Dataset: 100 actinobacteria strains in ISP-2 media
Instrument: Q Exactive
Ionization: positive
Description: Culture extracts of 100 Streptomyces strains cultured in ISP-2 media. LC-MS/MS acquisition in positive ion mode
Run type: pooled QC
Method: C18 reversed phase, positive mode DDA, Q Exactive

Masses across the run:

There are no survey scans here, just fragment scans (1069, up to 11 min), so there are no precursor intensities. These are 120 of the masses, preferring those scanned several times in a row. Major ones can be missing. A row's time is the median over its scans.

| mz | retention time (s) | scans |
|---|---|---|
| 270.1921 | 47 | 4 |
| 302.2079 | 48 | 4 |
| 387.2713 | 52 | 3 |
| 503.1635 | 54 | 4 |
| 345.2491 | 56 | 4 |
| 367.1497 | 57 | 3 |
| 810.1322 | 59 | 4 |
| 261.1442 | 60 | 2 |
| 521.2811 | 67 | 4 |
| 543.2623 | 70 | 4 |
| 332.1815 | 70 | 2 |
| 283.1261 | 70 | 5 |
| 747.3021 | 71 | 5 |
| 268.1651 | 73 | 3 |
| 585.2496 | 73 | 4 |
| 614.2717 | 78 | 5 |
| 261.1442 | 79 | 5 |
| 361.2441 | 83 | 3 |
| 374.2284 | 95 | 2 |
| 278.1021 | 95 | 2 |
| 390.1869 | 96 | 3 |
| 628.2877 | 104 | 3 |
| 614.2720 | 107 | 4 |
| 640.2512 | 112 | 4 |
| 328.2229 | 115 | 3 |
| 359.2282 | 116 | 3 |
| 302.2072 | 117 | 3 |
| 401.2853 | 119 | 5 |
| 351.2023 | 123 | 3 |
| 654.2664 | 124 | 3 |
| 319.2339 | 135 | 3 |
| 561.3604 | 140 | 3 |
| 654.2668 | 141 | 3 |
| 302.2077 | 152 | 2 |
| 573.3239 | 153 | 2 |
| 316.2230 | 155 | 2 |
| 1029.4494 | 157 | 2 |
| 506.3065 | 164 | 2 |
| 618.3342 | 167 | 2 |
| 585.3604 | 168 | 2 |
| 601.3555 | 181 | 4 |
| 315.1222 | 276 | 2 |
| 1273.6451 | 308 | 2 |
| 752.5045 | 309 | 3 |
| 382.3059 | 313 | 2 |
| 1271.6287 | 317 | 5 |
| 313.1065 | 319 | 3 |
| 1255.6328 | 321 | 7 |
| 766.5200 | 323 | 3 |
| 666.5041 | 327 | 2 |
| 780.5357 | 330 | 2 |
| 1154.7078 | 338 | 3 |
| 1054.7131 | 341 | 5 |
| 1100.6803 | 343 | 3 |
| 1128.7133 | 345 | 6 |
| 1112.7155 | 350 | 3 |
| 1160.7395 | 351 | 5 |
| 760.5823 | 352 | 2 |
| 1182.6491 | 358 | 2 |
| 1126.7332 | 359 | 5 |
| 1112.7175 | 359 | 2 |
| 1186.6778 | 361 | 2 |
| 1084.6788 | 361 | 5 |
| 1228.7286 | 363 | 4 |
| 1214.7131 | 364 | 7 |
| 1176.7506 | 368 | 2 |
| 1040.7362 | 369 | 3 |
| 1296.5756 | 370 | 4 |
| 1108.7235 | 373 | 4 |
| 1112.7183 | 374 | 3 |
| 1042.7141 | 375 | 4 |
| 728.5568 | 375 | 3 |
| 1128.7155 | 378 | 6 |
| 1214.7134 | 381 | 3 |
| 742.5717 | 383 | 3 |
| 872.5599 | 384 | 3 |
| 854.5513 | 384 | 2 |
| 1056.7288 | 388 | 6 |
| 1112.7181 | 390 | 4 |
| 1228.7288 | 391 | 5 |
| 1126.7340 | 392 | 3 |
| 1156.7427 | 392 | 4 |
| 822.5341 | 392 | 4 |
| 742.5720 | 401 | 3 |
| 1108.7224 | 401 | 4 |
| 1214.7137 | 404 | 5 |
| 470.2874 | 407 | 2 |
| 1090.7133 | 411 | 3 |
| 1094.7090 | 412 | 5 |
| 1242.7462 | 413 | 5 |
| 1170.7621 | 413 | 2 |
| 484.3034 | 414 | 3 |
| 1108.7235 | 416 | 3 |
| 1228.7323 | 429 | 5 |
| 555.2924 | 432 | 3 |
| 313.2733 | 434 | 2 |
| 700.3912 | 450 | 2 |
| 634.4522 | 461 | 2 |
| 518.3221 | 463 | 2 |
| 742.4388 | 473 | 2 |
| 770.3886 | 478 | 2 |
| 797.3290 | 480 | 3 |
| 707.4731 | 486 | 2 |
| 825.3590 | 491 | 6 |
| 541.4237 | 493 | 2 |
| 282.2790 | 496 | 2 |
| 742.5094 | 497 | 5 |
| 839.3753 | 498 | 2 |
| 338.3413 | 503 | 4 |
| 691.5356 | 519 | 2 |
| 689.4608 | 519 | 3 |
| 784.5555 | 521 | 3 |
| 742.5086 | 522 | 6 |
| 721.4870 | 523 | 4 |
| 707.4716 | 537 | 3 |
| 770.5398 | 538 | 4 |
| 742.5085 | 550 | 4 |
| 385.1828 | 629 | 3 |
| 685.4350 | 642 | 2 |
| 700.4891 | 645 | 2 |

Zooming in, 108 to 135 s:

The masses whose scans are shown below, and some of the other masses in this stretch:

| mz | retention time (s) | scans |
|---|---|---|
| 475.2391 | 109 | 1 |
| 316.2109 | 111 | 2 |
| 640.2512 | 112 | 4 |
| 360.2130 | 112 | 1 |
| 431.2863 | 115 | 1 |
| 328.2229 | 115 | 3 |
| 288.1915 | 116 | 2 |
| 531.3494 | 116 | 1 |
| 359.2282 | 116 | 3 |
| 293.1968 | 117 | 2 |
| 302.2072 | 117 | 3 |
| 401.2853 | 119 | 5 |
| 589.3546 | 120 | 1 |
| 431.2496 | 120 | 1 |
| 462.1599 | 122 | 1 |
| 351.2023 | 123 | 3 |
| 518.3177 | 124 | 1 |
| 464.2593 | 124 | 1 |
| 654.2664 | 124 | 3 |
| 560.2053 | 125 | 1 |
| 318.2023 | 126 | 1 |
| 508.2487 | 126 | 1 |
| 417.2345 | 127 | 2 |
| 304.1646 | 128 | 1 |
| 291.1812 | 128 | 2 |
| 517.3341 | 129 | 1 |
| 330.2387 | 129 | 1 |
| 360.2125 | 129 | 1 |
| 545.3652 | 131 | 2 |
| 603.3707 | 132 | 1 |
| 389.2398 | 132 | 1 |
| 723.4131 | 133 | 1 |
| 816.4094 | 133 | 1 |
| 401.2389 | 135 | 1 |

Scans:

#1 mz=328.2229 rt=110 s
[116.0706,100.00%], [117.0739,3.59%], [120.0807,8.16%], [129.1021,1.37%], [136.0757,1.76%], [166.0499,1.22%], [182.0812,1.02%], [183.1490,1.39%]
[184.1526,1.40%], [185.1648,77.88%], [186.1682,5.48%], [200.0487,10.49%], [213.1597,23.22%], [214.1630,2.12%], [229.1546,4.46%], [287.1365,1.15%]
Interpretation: Likely formula C16H29N3O4 ([M+H]+, ion C16H30N3O4+).
Peaks: m/z 116.0706 C5H10NO2+; m/z 120.0807 C8H10N+; m/z 185.1648 C10H21N2O+; m/z 213.1597 C11H21N2O2+; m/z 229.1546 C11H21N2O3+ loss of C5H9NO
Ranked candidates for C16H29N3O4 [M+H]+: Val-Leu-Pro, CC(C)CC(NC(=O)C(N)C(C)C)C(=O)N1CCCC1C(=O)O (0.11); Val-Ile-Pro, CCC(C)C(NC(=O)C(N)C(C)C)C(=O)N1CCCC1C(=O)O (0.10); Ile-Val-Pro, CCC(C)C(N)C(=O)NC(C(=O)N1CCCC1C(=O)O)C(C)C (0.05); not listed (0.74)

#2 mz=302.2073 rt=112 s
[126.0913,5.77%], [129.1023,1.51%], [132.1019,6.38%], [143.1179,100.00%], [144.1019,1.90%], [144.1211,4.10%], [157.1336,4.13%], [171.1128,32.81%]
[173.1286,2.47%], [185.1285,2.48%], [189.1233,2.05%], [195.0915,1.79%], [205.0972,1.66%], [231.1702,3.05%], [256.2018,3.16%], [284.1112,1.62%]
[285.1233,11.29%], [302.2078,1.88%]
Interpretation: Likely formula C14H27N3O4 ([M+H]+, ion C14H28N3O4+).
Peaks: m/z 126.0913 C7H12NO+; m/z 132.1019 C6H14NO2+; m/z 143.1179 C7H15N2O+; m/z 157.1336 C8H17N2O+; m/z 171.1128 C8H15N2O2+; m/z 302.2078 C14H28N3O4+ precursor

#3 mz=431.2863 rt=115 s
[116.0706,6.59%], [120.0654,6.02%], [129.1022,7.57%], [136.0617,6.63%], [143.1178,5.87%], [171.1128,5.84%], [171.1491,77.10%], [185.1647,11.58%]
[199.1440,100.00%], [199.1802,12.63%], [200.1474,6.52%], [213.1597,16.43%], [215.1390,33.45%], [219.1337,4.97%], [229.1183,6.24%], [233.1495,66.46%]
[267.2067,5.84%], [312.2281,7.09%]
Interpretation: Likely formula C20H38N4O6 ([M+H]+, ion C20H39N4O6+).
Peaks: m/z 116.0706 C5H10NO2+; m/z 120.0654 C4H10NO3+; m/z 129.1022 C6H13N2O+; m/z 143.1178 C7H15N2O+; m/z 171.1128 C8H15N2O2+; m/z 171.1491 C9H19N2O+; m/z 185.1647 C10H21N2O+; m/z 199.1440 C10H19N2O2+; m/z 199.1802 C11H23N2O+; m/z 213.1597 C11H21N2O2+; m/z 215.1390 C10H19N2O3+; m/z 219.1337 C9H19N2O4+; m/z 229.1183 C10H17N2O4+; m/z 233.1495 C10H21N2O4+; m/z 267.2067 C15H27N2O2+; m/z 312.2281 C16H30N3O3+

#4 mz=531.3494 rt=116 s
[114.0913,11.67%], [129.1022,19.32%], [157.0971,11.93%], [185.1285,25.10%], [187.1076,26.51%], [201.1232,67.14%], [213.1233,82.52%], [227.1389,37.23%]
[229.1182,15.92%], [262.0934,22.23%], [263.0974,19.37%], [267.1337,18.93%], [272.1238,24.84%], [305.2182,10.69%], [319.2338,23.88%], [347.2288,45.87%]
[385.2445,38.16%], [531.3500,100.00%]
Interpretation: Likely formula C24H46N6O7 ([M+H]+, ion C24H47N6O7+). A better scan would help confirm this.
Peaks: m/z 114.0913 C6H12NO+; m/z 129.1022 C6H13N2O+; m/z 157.0971 C7H13N2O2+; m/z 185.1285 C9H17N2O2+; m/z 187.1076 C8H15N2O3+; m/z 201.1232 C9H17N2O3+; m/z 213.1233 C10H17N2O3+; m/z 227.1389 C11H19N2O3+; m/z 229.1182 C10H17N2O4+; m/z 262.0934 C11H12N5O3+; m/z 267.1337 C13H19N2O4+; m/z 272.1238 C11H18N3O5+; m/z 305.2182 C13H29N4O4+; m/z 319.2338 C14H31N4O4+; m/z 347.2288 C15H31N4O5+; m/z 385.2445 C18H33N4O5+; m/z 531.3500 C24H47N6O7+ precursor

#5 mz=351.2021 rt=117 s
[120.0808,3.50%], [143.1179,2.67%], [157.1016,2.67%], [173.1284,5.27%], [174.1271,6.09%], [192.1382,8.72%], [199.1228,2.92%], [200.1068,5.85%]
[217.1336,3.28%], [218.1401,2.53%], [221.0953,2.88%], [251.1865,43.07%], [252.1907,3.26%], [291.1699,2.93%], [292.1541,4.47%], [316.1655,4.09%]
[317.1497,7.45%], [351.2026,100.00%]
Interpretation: Likely formula C17H26N4O4 ([M+H]+, ion C17H27N4O4+).
Peaks: m/z 120.0808 C8H10N+; m/z 143.1179 C7H15N2O+; m/z 157.1016 C12H13+; m/z 173.1284 C8H17N2O2+; m/z 174.1271 C12H16N+; m/z 192.1382 C12H18NO+; m/z 199.1228 C13H15N2+; m/z 200.1068 C13H14NO+; m/z 217.1336 C13H17N2O+; m/z 251.1865 C13H23N4O+; m/z 291.1699 C16H23N2O3+ loss of CH4N2O; m/z 292.1541 C16H22NO4+ loss of CH5N3; m/z 316.1655 C17H22N3O3+ loss of H2O + NH3; m/z 351.2026 C17H27N4O4+ precursor
Ranked candidates for C17H26N4O4 [M+H]+: NC(N)=NCCCC(O)C(Cc1ccccc1)NC(=O)CCC(=O)O (in silico) (0.21); not listed (0.79)

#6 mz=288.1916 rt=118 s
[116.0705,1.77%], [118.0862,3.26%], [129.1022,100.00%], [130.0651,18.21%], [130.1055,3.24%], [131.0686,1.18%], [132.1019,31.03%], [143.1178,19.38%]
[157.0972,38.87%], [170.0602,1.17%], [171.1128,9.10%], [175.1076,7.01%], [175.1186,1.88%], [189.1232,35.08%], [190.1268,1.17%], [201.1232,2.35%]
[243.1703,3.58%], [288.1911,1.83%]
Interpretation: Likely formula C13H25N3O4 ([M+H]+, ion C13H26N3O4+). Likely class: Polypeptides.
Peaks: m/z 129.1022 C6H13N2O+; m/z 130.0651 C9H8N+; m/z 132.1019 C6H14NO2+; m/z 143.1178 C7H15N2O+; m/z 157.0972 C7H13N2O2+; m/z 171.1128 C8H15N2O2+; m/z 175.1076 C7H15N2O3+; m/z 189.1232 C8H17N2O3+ loss of C5H9NO; m/z 288.1911 C13H26N3O4+ precursor
Ranked candidates for C13H25N3O4 [M+H]+: Val-Gly-Ile, CCC(C)C(NC(=O)CNC(=O)C(N)C(C)C)C(=O)O (0.16); Val-Gly-Leu, CC(C)CC(NC(=O)CNC(=O)C(N)C(C)C)C(=O)O (0.04); not listed (0.80)

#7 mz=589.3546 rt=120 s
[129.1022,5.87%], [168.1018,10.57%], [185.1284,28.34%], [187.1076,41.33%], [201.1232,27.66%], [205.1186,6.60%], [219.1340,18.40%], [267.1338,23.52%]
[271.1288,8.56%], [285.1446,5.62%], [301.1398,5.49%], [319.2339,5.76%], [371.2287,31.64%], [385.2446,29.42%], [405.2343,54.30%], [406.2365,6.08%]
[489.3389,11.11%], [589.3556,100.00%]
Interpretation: Likely formula C26H48N6O9 ([M+H]+, ion C26H49N6O9+).
Peaks: m/z 129.1022 C6H13N2O+; m/z 168.1018 C9H14NO2+; m/z 185.1284 C9H17N2O2+; m/z 187.1076 C8H15N2O3+; m/z 201.1232 C9H17N2O3+; m/z 219.1340 C9H19N2O4+; m/z 267.1338 C13H19N2O4+; m/z 271.1288 C12H19N2O5+; m/z 285.1446 C13H21N2O5+; m/z 319.2339 C14H31N4O4+; m/z 371.2287 C17H31N4O5+; m/z 385.2446 C18H33N4O5+; m/z 405.2343 C17H33N4O7+; m/z 489.3389 C22H45N6O6+; m/z 589.3556 C26H49N6O9+ precursor

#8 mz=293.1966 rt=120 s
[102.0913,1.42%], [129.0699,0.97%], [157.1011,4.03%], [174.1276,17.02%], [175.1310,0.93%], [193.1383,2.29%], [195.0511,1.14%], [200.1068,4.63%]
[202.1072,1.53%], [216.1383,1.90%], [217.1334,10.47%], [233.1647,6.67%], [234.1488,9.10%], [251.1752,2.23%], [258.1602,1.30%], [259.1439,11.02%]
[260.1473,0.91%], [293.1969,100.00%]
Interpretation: Tentative composition C15H25N4O2+.
Peaks: m/z 102.0913 C5H12NO+; m/z 129.0699 C10H9+; m/z 157.1011 C12H13+; m/z 174.1276 C12H16N+; m/z 200.1068 C13H14NO+; m/z 216.1383 C14H18NO+ loss of CH7N3O; m/z 217.1334 C13H17N2O+ loss of C2H8N2O; m/z 233.1647 C14H21N2O+ loss of CH4N2O; m/z 234.1488 C14H20NO2+ loss of CH5N3; m/z 251.1752 C14H23N2O2+ loss of CH2N2; m/z 258.1602 C15H20N3O+ loss of H2O + NH3; m/z 293.1969 C15H25N4O2+ precursor

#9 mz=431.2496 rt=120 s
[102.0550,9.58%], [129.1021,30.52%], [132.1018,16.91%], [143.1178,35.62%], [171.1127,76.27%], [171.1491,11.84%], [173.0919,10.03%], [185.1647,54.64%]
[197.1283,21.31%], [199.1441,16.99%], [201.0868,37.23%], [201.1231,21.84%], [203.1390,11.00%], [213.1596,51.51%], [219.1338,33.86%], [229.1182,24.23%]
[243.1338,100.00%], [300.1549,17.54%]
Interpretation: Likely formula C19H34N4O7 ([M+H]+, ion C19H35N4O7+).
Peaks: m/z 102.0550 C4H8NO2+; m/z 129.1021 C6H13N2O+; m/z 132.1018 C6H14NO2+; m/z 143.1178 C7H15N2O+; m/z 171.1127 C8H15N2O2+; m/z 171.1491 C9H19N2O+; m/z 173.0919 C7H13N2O3+; m/z 185.1647 C10H21N2O+; m/z 197.1283 C10H17N2O2+; m/z 199.1441 C10H19N2O2+; m/z 201.0868 C8H13N2O4+; m/z 201.1231 C9H17N2O3+; m/z 203.1390 C9H19N2O3+; m/z 213.1596 C11H21N2O2+; m/z 219.1338 C9H19N2O4+; m/z 229.1182 C10H17N2O4+; m/z 243.1338 C11H19N2O4+; m/z 300.1549 C13H22N3O5+

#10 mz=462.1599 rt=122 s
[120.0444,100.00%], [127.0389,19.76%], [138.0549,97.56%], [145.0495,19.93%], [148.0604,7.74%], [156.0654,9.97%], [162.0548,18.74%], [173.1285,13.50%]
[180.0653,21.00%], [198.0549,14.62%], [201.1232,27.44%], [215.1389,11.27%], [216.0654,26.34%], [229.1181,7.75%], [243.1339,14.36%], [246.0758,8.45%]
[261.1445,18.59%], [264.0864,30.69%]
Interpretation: Likely formula C19H27NO12 ([M+H]+, ion C19H28NO12+).
Peaks: m/z 120.0444 C7H6NO+; m/z 127.0389 C6H7O3+; m/z 138.0549 C7H8NO2+; m/z 145.0495 C6H9O4+; m/z 148.0604 C5H10NO4+; m/z 156.0654 C7H10NO3+; m/z 162.0548 C9H8NO2+; m/z 180.0653 C9H10NO3+; m/z 198.0549 C12H8NO2+; m/z 216.0654 C12H10NO3+; m/z 246.0758 C13H12NO4+; m/z 264.0864 C13H14NO5+

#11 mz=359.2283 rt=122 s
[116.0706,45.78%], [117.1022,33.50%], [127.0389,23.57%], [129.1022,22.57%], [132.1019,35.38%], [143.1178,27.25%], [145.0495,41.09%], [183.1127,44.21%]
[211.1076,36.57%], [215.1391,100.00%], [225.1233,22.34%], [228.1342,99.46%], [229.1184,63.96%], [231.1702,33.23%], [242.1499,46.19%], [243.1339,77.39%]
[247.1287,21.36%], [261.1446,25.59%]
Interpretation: Likely formula C16H30N4O5 ([M+H]+, ion C16H31N4O5+).
Peaks: m/z 116.0706 C5H10NO2+; m/z 117.1022 C5H13N2O+; m/z 127.0389 C6H7O3+; m/z 129.1022 C6H13N2O+; m/z 132.1019 C6H14NO2+; m/z 143.1178 C7H15N2O+; m/z 145.0495 C6H9O4+; m/z 183.1127 C9H15N2O2+; m/z 211.1076 C10H15N2O3+; m/z 215.1391 C10H19N2O3+; m/z 225.1233 C11H17N2O3+; m/z 228.1342 C10H18N3O3+; m/z 229.1184 C10H17N2O4+; m/z 231.1702 C11H23N2O3+; m/z 242.1499 C11H20N3O3+; m/z 243.1339 C11H19N2O4+; m/z 247.1287 C10H19N2O5+; m/z 261.1446 C11H21N2O5+ loss of C5H10N2

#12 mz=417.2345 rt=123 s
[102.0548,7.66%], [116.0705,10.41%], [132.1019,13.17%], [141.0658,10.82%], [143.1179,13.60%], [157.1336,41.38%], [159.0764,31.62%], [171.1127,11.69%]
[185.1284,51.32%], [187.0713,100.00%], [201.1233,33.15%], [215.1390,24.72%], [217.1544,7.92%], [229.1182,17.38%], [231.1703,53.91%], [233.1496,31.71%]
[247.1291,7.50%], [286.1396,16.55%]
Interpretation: Likely formula C18H32N4O7 ([M+H]+, ion C18H33N4O7+).
Peaks: m/z 102.0548 C4H8NO2+; m/z 116.0705 C5H10NO2+; m/z 132.1019 C6H14NO2+; m/z 141.0658 C6H9N2O2+; m/z 143.1179 C7H15N2O+; m/z 157.1336 C8H17N2O+; m/z 159.0764 C6H11N2O3+; m/z 171.1127 C8H15N2O2+; m/z 185.1284 C9H17N2O2+; m/z 187.0713 C7H11N2O4+; m/z 201.1233 C9H17N2O3+; m/z 215.1390 C10H19N2O3+; m/z 217.1544 C10H21N2O3+; m/z 229.1182 C10H17N2O4+; m/z 231.1703 C11H23N2O3+; m/z 233.1496 C10H21N2O4+; m/z 247.1291 C10H19N2O5+; m/z 286.1396 C12H20N3O5+

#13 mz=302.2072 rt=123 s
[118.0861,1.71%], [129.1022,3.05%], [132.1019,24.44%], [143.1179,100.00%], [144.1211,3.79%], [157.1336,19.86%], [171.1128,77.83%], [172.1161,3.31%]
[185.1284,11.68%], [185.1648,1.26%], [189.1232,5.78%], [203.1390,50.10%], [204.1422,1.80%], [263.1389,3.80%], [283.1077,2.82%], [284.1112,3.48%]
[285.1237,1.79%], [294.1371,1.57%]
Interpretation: Likely formula C14H27N3O4 ([M+H]+, ion C14H28N3O4+).
Peaks: m/z 132.1019 C6H14NO2+; m/z 143.1179 C7H15N2O+; m/z 157.1336 C8H17N2O+; m/z 171.1128 C8H15N2O2+; m/z 185.1284 C9H17N2O2+; m/z 189.1232 C8H17N2O3+; m/z 203.1390 C9H19N2O3+ loss of C5H9NO
Ranked candidates for C14H27N3O4 [M+H]+: Val-Ala-Ile, CCC(C)C(NC(=O)C(C)NC(=O)C(N)C(C)C)C(=O)O (0.12); Val-Ala-Leu, CC(C)CC(NC(=O)C(C)NC(=O)C(N)C(C)C)C(=O)O (0.09); not listed (0.79)

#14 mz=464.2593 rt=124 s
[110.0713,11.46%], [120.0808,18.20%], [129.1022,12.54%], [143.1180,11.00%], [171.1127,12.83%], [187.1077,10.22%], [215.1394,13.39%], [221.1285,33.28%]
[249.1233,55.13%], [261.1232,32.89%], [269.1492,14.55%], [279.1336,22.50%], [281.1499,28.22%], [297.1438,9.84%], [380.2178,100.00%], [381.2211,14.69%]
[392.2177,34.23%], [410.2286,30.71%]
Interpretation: Losses from the precursor: 3 H2O to 410.2286. Low-mass fragments fit 171.1127 C8H15N2O2+, 143.1180 C7H15N2O+, 129.1022 C6H13N2O+, 120.0808 C8H10N+, 110.0713 C5H8N3+. Often a marker: 120.0808 (phenylalanine immonium); isomers are possible. No formula scored well. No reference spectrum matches.

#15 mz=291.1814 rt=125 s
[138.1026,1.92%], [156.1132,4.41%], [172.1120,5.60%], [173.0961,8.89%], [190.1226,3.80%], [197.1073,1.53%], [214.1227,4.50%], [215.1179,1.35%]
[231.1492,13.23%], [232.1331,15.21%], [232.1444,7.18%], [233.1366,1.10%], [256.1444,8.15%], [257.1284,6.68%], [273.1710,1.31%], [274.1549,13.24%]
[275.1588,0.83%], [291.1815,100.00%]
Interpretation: Likely formula C15H22N4O2 ([M+H]+, ion C15H23N4O2+).
Peaks: m/z 138.1026 C7H12N3+; m/z 156.1132 C7H14N3O+; m/z 172.1120 C12H14N+; m/z 173.0961 C12H13O+; m/z 190.1226 C12H16NO+; m/z 197.1073 C13H13N2+; m/z 214.1227 C14H16NO+ loss of CH7N3O; m/z 215.1179 C13H15N2O+ loss of C2H8N2O; m/z 231.1492 C14H19N2O+ loss of CH4N2O; m/z 232.1331 C14H18NO2+ loss of CH5N3; m/z 232.1444 C13H18N3O+ loss of C2H5NO; m/z 256.1444 C15H18N3O+ loss of H2O + NH3; m/z 273.1710 C15H21N4O+ loss of H2O; m/z 274.1549 C15H20N3O2+ loss of NH3; m/z 291.1815 C15H23N4O2+ precursor

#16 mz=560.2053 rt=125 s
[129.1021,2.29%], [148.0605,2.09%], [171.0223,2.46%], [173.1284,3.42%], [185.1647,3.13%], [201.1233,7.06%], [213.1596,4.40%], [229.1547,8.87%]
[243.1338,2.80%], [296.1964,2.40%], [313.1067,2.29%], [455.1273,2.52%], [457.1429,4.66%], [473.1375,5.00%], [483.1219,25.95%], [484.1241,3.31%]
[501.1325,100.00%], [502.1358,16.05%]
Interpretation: Losses from the precursor: C3H9N to 501.1325. Candidate ion formulas, none certain: C27H34N3O8S+ 0.12. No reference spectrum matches.

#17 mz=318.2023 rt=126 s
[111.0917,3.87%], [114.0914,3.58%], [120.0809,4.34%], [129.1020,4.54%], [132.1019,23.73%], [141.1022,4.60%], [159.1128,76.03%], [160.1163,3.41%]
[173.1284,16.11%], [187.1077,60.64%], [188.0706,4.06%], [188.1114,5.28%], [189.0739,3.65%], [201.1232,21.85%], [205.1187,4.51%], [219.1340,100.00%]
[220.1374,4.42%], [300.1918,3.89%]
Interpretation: Likely formula C14H27N3O5 ([M+H]+, ion C14H28N3O5+).
Peaks: m/z 120.0809 C8H10N+; m/z 129.1020 C6H13N2O+; m/z 132.1019 C6H14NO2+; m/z 141.1022 C7H13N2O+; m/z 159.1128 C7H15N2O2+; m/z 173.1284 C8H17N2O2+; m/z 187.1077 C8H15N2O3+; m/z 201.1232 C9H17N2O3+; m/z 205.1187 C8H17N2O4+; m/z 219.1340 C9H19N2O4+ loss of C5H9NO

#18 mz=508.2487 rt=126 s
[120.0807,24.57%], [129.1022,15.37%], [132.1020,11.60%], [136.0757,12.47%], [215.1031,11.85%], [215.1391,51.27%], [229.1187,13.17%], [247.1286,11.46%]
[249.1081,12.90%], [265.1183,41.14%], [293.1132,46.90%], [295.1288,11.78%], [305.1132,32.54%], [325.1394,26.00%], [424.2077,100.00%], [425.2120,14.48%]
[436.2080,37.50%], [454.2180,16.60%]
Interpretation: Losses from the precursor: 3 H2O to 454.2180. Low-mass fragments fit 136.0757 C8H10NO+, 132.1020 C6H14NO2+, 129.1022 C6H13N2O+, 120.0807 C8H10N+. Often a marker: 120.0807 (phenylalanine immonium); isomers are possible. No formula scored well. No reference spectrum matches.

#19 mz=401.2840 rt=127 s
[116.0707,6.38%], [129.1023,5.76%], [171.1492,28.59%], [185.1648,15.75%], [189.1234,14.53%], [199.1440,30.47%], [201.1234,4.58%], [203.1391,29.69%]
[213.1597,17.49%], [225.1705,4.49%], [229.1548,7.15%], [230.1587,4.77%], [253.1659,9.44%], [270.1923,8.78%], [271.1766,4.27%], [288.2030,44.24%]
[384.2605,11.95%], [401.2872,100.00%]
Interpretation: Low-mass fragments fit 171.1492 C9H19N2O+, 129.1023 C6H13N2O+, 116.0707 C5H10NO2+. No formula scored well. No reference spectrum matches.

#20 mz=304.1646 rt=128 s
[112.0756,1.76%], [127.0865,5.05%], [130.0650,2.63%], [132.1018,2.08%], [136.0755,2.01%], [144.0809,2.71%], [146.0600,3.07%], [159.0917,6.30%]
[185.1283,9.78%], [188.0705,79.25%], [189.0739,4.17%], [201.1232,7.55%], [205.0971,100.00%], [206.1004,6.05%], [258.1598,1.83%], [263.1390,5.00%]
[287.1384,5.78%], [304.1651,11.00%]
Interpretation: Tentatively Val-trp, CC(C)C(N)C(=O)NC(Cc1c[nH]c2ccccc12)C(=O)O or a related isomer (C16H21N3O3, [M+H]+). Likely class: Carboxylic acids and derivatives.
Peaks: m/z 127.0865 C6H11N2O+; m/z 159.0917 C10H11N2+; m/z 185.1283 C9H17N2O2+; m/z 188.0705 C11H10NO2+; m/z 201.1232 C9H17N2O3+; m/z 205.0971 C11H13N2O2+ loss of C5H9NO; m/z 263.1390 C14H19N2O3+ loss of C2H3N; m/z 287.1384 C16H19N2O3+ loss of NH3; m/z 304.1651 C16H22N3O3+ precursor

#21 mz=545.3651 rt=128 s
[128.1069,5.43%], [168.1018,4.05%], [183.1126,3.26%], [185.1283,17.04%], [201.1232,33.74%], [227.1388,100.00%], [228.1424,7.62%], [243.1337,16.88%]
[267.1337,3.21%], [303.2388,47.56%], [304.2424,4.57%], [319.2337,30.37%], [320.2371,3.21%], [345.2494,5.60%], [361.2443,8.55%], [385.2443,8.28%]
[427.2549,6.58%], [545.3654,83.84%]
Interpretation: Likely formula C25H48N6O7 ([M+H]+, ion C25H49N6O7+).
Peaks: m/z 128.1069 C7H14NO+; m/z 168.1018 C9H14NO2+; m/z 185.1283 C9H17N2O2+; m/z 201.1232 C9H17N2O3+; m/z 227.1388 C11H19N2O3+; m/z 243.1337 C11H19N2O4+; m/z 303.2388 C14H31N4O3+; m/z 319.2337 C14H31N4O4+; m/z 345.2494 C16H33N4O4+; m/z 361.2443 C16H33N4O5+; m/z 385.2443 C18H33N4O5+; m/z 427.2549 C20H35N4O6+; m/z 545.3654 C25H49N6O7+ precursor
Ranked candidates for C25H48N6O7 [M+H]+: CC(=O)N(O)CCCCCNC(=O)CCC(=O)N(O)CCCCCNC(=O)CCC(=O)NCCCCCN (0.15); CC(=O)NCCCCCNC(=O)CCC(=O)N(O)CCCCCNC(=O)CCC(=O)N(O)CCCCCN (0.08); CC(=O)N(O)CCCCCNC(=O)CCC(=O)NCCCCCNC(=O)CCC(=O)N(O)CCCCCN (0.05); not listed (0.72)

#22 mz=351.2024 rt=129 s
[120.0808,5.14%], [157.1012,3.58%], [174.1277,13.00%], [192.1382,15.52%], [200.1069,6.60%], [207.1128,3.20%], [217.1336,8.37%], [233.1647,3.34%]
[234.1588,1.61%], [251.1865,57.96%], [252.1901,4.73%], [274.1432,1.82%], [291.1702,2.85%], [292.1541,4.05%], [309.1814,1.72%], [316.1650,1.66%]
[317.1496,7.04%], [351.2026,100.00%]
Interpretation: Likely formula C17H26N4O4 ([M+H]+, ion C17H27N4O4+).
Peaks: m/z 120.0808 C8H10N+; m/z 157.1012 C12H13+; m/z 174.1277 C12H16N+; m/z 192.1382 C12H18NO+; m/z 200.1069 C13H14NO+; m/z 207.1128 C11H15N2O2+; m/z 217.1336 C13H17N2O+; m/z 233.1647 C14H21N2O+; m/z 251.1865 C13H23N4O+; m/z 291.1702 C16H23N2O3+ loss of CH4N2O; m/z 292.1541 C16H22NO4+ loss of CH5N3; m/z 351.2026 C17H27N4O4+ precursor
Ranked candidates for C17H26N4O4 [M+H]+: NC(N)=NCCCC(O)C(Cc1ccccc1)NC(=O)CCC(=O)O (in silico) (0.21); not listed (0.79)

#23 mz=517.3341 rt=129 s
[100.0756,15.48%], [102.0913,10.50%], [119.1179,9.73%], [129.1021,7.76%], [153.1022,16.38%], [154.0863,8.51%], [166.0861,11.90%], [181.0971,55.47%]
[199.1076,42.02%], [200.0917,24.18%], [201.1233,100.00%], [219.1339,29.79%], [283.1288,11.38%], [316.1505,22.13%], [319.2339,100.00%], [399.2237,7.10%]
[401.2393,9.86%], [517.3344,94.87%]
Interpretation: Tentatively abloxime / IC202C, NCCCCCN(O)C(=O)CCC(=O)NCCCCCN(O)C(=O)CCC(=O)NCCCCC=NO or a related isomer (C23H44N6O7, [M+H]+).
Peaks: m/z 100.0756 C5H10NO+; m/z 102.0913 C5H12NO+; m/z 119.1179 C5H15N2O+; m/z 129.1021 C6H13N2O+; m/z 153.1022 C8H13N2O+; m/z 154.0863 C8H12NO2+; m/z 166.0861 C9H12NO2+; m/z 181.0971 C9H13N2O2+; m/z 199.1076 C9H15N2O3+; m/z 200.0917 C9H14NO4+; m/z 201.1233 C9H17N2O3+; m/z 219.1339 C9H19N2O4+; m/z 283.1288 C13H19N2O5+; m/z 316.1505 C13H22N3O6+; m/z 319.2339 C14H31N4O4+; m/z 399.2237 C18H31N4O6+; m/z 401.2393 C18H33N4O6+; m/z 517.3344 C23H45N6O7+ precursor

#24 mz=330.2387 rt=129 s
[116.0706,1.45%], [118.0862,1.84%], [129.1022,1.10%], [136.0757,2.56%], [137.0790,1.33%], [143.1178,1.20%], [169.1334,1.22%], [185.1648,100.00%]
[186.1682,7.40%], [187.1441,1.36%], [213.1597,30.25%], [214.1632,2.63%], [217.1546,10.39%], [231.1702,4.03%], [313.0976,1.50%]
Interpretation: Tentatively Ile-Val-Val, CCC(C)C(N)C(=O)NC(C(=O)NC(C(=O)O)C(C)C)C(C)C or a related isomer (C16H31N3O4, [M+H]+).
Peaks: m/z 185.1648 C10H21N2O+; m/z 213.1597 C11H21N2O2+; m/z 217.1546 C10H21N2O3+; m/z 231.1702 C11H23N2O3+ loss of C5H9NO
Ranked candidates for C16H31N3O4 [M+H]+: Ile-Val-Val, CCC(C)C(N)C(=O)NC(C(=O)NC(C(=O)O)C(C)C)C(C)C (0.20); Leu-Val-Val, CC(C)CC(N)C(=O)NC(C(=O)NC(C(=O)O)C(C)C)C(C)C (0.19); Val-Leu-Val, CC(C)CC(NC(=O)C(N)C(C)C)C(=O)NC(C(=O)O)C(C)C (0.03); not listed (0.58)

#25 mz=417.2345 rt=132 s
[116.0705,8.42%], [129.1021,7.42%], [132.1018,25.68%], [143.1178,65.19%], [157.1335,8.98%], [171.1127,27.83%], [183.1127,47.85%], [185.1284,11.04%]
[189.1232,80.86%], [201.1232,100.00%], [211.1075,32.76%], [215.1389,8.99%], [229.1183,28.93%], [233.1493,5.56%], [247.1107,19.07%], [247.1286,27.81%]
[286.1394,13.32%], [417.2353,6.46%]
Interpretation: Tentative composition C18H33N4O7+.
Peaks: m/z 116.0705 C5H10NO2+; m/z 129.1021 C6H13N2O+; m/z 132.1018 C6H14NO2+; m/z 143.1178 C7H15N2O+; m/z 157.1335 C8H17N2O+; m/z 171.1127 C8H15N2O2+; m/z 183.1127 C9H15N2O2+; m/z 185.1284 C9H17N2O2+; m/z 189.1232 C8H17N2O3+; m/z 201.1232 C9H17N2O3+; m/z 211.1075 C10H15N2O3+; m/z 215.1389 C10H19N2O3+; m/z 229.1183 C10H17N2O4+; m/z 233.1493 C10H21N2O4+; m/z 247.1286 C10H19N2O5+; m/z 286.1394 C12H20N3O5+; m/z 417.2353 C18H33N4O7+ precursor

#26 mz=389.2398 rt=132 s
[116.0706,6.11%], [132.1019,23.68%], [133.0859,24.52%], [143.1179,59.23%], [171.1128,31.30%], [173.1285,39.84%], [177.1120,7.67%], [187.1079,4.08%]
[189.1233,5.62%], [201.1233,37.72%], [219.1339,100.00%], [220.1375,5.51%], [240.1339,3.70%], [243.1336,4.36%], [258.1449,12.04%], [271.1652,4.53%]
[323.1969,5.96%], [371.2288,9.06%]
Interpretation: Likely formula C17H32N4O6 ([M+H]+, ion C17H33N4O6+).
Peaks: m/z 116.0706 C5H10NO2+; m/z 132.1019 C6H14NO2+; m/z 133.0859 C6H13O3+; m/z 143.1179 C7H15N2O+; m/z 171.1128 C8H15N2O2+; m/z 173.1285 C8H17N2O2+; m/z 177.1120 C8H17O4+; m/z 187.1079 C8H15N2O3+; m/z 189.1233 C8H17N2O3+; m/z 201.1233 C9H17N2O3+; m/z 219.1339 C9H19N2O4+; m/z 243.1336 C11H19N2O4+; m/z 258.1449 C11H20N3O4+; m/z 271.1652 C13H23N2O4+; m/z 371.2288 C17H31N4O5+ loss of H2O

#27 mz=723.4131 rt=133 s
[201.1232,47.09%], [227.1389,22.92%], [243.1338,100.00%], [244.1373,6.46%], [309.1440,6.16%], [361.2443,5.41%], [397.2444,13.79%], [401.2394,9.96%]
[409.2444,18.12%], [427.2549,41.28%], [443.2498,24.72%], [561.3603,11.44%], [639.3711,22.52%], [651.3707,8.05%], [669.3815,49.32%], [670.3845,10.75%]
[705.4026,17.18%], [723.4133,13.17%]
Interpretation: Tentatively CC(=O)N(O)CCCCCNC(=O)CCC(=O)N(O)CCCCCNC(=O)CCC(=O)N(O)CCCCCNCC1(O)OC(CO)C(O)C1O or a related isomer (C31H58N6O13, [M+H]+).
Peaks: m/z 201.1232 C9H17N2O3+; m/z 227.1389 C11H19N2O3+; m/z 243.1338 C11H19N2O4+; m/z 309.1440 C15H21N2O5+; m/z 361.2443 C16H33N4O5+; m/z 397.2444 C19H33N4O5+; m/z 401.2394 C18H33N4O6+; m/z 409.2444 C20H33N4O5+; m/z 427.2549 C20H35N4O6+; m/z 443.2498 C20H35N4O7+; m/z 561.3603 C25H49N6O8+; m/z 669.3815 C31H53N6O10+ loss of 3 H2O; m/z 705.4026 C31H57N6O12+ loss of H2O; m/z 723.4133 C31H59N6O13+ precursor
Ranked candidates for C31H58N6O13 [M+H]+: CC(=O)N(O)CCCCCNC(=O)CCC(=O)N(O)CCCCCNC(=O)CCC(=O)N(O)CCCCCNCC1(O)OC(CO)C(O)C1O (0.39); not listed (0.61)

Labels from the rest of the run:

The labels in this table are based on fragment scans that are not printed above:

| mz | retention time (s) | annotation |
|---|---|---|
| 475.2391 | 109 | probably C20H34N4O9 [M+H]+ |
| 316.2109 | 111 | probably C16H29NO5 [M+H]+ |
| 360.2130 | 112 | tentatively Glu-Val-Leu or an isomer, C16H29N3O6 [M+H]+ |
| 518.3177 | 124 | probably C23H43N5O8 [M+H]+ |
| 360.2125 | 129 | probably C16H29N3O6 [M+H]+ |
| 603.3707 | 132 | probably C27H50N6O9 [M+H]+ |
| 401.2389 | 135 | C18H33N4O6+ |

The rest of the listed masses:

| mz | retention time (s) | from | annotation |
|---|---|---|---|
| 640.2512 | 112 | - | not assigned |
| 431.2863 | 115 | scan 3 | probably C20H38N4O6 [M+H]+ |
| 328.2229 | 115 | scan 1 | probably C16H29N3O4 [M+H]+ |
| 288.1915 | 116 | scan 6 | probably C13H25N3O4 [M+H]+ |
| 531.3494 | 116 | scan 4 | probably C24H46N6O7 [M+H]+ |
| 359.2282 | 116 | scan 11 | probably C16H30N4O5 [M+H]+ |
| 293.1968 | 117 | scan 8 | tentatively C15H25N4O2+ |
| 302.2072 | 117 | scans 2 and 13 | probably C14H27N3O4 [M+H]+ |
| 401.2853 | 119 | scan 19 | not assigned |
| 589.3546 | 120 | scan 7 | probably C26H48N6O9 [M+H]+ |
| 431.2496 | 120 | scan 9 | probably C19H34N4O7 [M+H]+ |
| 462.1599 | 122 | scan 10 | probably C19H27NO12 [M+H]+ |
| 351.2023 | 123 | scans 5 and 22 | probably C17H26N4O4 [M+H]+ |
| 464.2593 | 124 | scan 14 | not assigned |
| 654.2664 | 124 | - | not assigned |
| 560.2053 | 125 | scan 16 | not assigned |
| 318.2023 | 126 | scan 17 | probably C14H27N3O5 [M+H]+ |
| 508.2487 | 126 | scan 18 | not assigned |
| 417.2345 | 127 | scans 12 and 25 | probably C18H32N4O7 [M+H]+ |
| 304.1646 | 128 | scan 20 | tentatively Val-trp or an isomer, C16H21N3O3 [M+H]+ |
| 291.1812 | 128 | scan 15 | probably C15H22N4O2 [M+H]+ |
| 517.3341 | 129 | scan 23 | tentatively abloxime / IC202C or an isomer, C23H44N6O7 [M+H]+ |
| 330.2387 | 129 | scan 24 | tentatively Ile-Val-Val or an isomer, C16H31N3O4 [M+H]+ |
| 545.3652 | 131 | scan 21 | probably C25H48N6O7 [M+H]+ |
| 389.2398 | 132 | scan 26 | probably C17H32N4O6 [M+H]+ |
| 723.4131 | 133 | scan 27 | tentatively CC(=O)N(O)CCCCCNC(=O)CCC(=O)N(O)CCCCCNC(=O)CCC(=O)N(O)CCCCCNCC1(O)OC(CO)C(O)C1O or an isomer, C31H58N6O13 [M+H]+ |
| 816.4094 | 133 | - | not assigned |